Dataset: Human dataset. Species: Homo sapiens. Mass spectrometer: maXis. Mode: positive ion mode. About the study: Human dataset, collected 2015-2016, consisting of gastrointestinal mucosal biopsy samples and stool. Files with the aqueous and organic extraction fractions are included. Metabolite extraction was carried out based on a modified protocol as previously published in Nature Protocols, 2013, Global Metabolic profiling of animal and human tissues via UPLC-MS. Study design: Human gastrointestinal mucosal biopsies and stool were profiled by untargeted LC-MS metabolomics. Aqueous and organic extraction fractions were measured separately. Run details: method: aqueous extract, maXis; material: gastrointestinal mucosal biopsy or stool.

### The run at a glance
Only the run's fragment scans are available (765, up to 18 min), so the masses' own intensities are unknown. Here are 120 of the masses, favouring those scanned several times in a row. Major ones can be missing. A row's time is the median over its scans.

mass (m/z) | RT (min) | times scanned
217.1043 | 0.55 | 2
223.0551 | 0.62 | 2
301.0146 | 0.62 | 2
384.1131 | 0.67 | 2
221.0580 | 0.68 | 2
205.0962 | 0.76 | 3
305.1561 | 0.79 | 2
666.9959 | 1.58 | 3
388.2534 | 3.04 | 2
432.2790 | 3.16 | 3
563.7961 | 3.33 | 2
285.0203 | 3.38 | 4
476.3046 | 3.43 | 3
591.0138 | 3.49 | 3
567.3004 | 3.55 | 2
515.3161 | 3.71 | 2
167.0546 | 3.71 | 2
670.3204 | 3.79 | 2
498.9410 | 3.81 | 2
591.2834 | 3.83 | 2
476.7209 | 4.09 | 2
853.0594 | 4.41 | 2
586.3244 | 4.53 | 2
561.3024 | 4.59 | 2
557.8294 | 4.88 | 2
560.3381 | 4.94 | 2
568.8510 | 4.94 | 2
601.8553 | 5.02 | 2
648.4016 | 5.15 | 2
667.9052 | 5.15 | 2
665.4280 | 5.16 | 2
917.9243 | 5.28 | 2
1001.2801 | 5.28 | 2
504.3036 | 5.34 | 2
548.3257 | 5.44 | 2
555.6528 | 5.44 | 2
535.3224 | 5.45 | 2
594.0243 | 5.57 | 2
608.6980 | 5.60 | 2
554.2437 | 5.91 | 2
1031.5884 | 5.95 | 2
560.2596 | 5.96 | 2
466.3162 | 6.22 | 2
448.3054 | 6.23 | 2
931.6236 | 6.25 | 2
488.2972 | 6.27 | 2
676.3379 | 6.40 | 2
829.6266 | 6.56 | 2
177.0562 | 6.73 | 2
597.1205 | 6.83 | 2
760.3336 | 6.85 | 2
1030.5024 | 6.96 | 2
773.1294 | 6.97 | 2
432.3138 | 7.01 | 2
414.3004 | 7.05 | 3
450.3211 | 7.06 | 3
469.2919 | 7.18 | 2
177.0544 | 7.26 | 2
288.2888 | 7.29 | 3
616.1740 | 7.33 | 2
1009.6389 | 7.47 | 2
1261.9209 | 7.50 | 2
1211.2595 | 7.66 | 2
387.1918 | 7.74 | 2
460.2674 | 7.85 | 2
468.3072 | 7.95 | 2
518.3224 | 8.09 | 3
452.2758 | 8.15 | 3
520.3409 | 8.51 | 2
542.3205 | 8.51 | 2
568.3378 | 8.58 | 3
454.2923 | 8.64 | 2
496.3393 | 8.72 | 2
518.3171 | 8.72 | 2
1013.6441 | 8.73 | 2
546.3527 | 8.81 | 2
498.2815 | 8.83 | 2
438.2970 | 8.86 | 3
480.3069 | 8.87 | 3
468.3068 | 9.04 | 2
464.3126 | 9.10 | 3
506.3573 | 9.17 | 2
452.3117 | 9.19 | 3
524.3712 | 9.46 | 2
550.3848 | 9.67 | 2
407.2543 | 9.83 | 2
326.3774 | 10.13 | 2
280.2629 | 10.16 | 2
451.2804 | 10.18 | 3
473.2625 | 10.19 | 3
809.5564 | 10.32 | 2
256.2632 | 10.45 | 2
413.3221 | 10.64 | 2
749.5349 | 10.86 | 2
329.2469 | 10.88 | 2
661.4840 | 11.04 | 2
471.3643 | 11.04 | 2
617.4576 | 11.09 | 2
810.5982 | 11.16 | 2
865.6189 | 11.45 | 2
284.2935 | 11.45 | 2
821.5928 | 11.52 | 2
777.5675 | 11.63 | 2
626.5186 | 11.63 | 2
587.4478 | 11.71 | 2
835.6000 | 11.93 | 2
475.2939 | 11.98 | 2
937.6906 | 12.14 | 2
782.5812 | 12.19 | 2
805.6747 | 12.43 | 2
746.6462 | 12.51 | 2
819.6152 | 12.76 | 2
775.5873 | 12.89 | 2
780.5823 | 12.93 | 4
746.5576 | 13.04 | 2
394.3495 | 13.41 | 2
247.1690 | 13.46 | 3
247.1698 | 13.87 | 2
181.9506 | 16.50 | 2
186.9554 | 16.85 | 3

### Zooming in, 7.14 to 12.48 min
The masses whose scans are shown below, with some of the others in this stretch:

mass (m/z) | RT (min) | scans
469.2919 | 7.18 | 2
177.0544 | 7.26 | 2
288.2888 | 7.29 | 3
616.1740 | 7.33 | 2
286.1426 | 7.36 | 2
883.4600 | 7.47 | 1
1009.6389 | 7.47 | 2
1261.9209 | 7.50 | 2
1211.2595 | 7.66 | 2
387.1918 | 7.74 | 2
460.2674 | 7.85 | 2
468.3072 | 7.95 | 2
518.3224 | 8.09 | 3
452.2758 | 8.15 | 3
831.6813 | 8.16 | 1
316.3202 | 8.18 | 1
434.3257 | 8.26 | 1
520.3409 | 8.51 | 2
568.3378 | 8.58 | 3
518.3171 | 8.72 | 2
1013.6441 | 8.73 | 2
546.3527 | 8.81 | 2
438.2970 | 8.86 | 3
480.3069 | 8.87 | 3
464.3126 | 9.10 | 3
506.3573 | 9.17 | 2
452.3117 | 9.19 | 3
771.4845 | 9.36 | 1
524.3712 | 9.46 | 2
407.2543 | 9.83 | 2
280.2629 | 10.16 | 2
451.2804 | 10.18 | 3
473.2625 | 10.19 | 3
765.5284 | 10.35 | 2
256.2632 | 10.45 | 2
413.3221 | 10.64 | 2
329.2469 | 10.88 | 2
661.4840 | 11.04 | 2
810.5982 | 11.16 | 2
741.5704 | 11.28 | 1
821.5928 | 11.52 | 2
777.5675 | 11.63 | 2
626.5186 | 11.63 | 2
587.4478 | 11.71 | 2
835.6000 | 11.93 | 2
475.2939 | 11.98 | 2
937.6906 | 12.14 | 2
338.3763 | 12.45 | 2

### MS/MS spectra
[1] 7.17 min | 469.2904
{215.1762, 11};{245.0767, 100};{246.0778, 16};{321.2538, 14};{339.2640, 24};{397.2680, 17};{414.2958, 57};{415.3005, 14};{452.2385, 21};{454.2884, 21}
Not annotated.

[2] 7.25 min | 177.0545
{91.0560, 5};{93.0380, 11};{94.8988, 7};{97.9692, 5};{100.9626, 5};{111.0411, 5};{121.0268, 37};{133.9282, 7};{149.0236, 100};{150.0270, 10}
Composition C10H9O3+; not identified further. This scan alone may not settle the call. Confidence 0.98.
Peak formulas, by exact mass:
- 149.0236 C8H5O3+ (loss of C2H4)
Ranked candidates for C10H10O4 [M+H-H2O]+:
- Monoethyl phthalate, CCOC(=O)c1ccccc1C(=O)O (0.32)
- other (0.68)

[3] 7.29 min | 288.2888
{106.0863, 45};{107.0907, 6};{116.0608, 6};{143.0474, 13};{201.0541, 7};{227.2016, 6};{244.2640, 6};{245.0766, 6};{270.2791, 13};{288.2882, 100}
Composition C17H38NO2+; not identified further.

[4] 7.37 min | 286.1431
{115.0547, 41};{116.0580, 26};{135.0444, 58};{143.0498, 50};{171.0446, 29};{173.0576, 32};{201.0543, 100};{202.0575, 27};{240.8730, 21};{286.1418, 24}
Tentatively Piperine, O=C(C=CC=Cc1ccc2c(c1)OCO2)N1CCCCC1 (C17H19NO3, [M+H]+).

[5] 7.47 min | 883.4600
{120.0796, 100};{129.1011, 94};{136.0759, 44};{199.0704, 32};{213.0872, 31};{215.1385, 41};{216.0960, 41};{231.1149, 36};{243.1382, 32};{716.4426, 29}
Low-mass fragments fit 136.0759 C8H10NO+.

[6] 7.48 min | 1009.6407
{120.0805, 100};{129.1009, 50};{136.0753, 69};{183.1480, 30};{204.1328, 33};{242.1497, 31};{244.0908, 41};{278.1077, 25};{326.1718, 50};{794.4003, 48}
Low-mass fragments fit 120.0805 C8H10N+.

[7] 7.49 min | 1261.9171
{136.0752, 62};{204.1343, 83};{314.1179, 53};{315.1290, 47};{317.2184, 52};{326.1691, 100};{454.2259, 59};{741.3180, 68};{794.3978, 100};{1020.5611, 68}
No confident match or formula.

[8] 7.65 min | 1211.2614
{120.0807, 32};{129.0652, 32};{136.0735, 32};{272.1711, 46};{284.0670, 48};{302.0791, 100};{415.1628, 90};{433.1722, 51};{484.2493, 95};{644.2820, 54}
Low-mass fragments fit 129.0652 C5H9N2O2+, 120.0807 C8H10N+.

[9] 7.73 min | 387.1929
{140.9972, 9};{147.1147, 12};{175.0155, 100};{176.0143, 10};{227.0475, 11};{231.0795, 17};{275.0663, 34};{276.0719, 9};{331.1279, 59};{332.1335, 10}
Ion formula probably C21H27N2O5+. This scan alone may not settle the call.

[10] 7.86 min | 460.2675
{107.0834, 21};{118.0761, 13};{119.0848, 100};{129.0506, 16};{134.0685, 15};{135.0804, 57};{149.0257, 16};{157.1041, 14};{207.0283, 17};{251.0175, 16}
Composition C26H38NO6+; not identified further. This scan alone may not settle the call.

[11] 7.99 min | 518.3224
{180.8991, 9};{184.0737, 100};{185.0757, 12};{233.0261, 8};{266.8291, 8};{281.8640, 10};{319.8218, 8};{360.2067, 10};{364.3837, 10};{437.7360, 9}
Tentatively the lipid LPC 18:3 (C26H48NO7P, [M+H]+). Confidence 0.59.
Peak formulas, by exact mass:
- 184.0737 C5H15NO4P+

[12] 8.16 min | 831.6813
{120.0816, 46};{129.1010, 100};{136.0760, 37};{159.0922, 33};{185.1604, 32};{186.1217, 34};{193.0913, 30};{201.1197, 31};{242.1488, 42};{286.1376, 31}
Low-mass fragments fit 136.0760 C8H10NO+.

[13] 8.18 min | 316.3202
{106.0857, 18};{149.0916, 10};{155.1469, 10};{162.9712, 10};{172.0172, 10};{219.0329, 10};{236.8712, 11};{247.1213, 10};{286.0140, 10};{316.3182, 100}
Ion formula probably C19H42NO2+.

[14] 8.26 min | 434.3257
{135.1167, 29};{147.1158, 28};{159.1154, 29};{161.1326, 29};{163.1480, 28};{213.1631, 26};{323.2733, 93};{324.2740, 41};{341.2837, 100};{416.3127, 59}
Level 3: C26H43NO4 | [M+H]+ | Glycolithocholic acid or isomer | CC(CCC(=O)NCC(=O)O)C1CCC2C3CCC4CC(O)CCC4(C)C3CCC12C.
Peak formulas, by exact mass:
- 416.3127 C26H42NO3+ (loss of H2O)
- 341.2837 C24H37O+ (loss of C2H7NO3)
- 323.2733 C24H35+
- 213.1631 C16H21+
- 163.1480 C12H19+
- 161.1326 C12H17+
- 159.1154 C12H15+
- 147.1158 C11H15+
- 135.1167 C10H15+

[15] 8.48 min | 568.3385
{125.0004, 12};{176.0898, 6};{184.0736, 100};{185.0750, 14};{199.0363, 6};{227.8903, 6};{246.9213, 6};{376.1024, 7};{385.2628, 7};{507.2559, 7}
Tentatively the lipid LPC 22:6 (C30H50NO7P, [M+H]+). Confidence 0.59.
Peak formulas, by exact mass:
- 199.0363 C5H12O6P+
- 184.0736 C5H15NO4P+
- 125.0004 C2H6O4P+

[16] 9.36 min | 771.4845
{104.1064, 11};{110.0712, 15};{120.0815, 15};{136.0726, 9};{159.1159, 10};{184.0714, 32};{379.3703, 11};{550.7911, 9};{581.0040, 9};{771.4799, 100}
Low-mass fragments fit 159.1159 C12H15+, 104.1064 C5H14NO+.

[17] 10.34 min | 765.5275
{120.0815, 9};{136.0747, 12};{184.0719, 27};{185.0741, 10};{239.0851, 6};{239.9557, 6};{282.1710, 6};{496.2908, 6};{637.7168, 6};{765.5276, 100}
Low-mass fragments fit 120.0815 C8H10N+.

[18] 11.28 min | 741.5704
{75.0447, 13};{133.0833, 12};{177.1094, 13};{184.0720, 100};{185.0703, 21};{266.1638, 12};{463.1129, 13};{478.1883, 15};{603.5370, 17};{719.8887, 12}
Low-mass fragments fit 75.0447 C3H7O2+.

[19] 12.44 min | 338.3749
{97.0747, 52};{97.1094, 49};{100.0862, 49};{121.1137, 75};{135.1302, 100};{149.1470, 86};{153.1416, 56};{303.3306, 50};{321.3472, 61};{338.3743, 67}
Neutral losses: NH3 to 321.3472.

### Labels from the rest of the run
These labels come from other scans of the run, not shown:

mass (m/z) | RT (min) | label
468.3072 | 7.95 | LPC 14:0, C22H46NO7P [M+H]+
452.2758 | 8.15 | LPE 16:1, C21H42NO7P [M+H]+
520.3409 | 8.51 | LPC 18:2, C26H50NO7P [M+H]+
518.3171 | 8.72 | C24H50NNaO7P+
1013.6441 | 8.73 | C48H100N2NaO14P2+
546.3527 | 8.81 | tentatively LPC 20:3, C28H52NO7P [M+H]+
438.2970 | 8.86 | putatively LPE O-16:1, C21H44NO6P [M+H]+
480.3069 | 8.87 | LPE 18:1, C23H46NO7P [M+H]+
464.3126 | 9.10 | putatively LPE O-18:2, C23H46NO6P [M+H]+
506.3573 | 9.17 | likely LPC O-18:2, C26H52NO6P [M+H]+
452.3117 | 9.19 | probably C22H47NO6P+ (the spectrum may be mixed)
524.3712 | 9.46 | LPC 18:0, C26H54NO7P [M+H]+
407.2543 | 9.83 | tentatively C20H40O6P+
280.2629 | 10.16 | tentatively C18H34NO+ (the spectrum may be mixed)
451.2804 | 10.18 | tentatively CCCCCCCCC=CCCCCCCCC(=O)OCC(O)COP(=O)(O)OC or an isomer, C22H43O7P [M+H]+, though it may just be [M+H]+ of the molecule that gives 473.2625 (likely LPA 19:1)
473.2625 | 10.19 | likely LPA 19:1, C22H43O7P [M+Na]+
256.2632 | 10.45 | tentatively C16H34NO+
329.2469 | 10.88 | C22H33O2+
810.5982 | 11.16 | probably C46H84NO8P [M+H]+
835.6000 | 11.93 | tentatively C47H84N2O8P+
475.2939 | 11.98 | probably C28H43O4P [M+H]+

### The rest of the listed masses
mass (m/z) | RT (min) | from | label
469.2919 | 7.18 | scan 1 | unknown
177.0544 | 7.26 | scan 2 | probably C10H9O3+
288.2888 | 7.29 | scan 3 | probably C17H38NO2+
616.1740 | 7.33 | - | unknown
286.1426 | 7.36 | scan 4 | tentatively Piperine, C17H19NO3 [M+H]+
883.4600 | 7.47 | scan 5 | unknown
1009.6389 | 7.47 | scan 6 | unknown
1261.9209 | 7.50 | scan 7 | unknown
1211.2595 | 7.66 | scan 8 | unknown
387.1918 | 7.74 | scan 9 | tentatively C21H27N2O5+
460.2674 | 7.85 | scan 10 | probably C26H38NO6+
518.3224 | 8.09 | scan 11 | tentatively LPC 18:3, C26H48NO7P [M+H]+
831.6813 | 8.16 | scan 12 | unknown
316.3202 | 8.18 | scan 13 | tentatively C19H42NO2+
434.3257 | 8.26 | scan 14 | tentatively Glycolithocholic acid or an isomer, C26H43NO4 [M+H]+
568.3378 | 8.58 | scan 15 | tentatively LPC 22:6, C30H50NO7P [M+H]+
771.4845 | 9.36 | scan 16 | unknown
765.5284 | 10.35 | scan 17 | unknown
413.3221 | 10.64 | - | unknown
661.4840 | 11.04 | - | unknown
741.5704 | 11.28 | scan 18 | unknown
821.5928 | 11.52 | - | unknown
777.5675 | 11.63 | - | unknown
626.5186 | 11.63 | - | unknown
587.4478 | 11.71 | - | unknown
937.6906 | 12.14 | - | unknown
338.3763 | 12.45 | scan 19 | unknown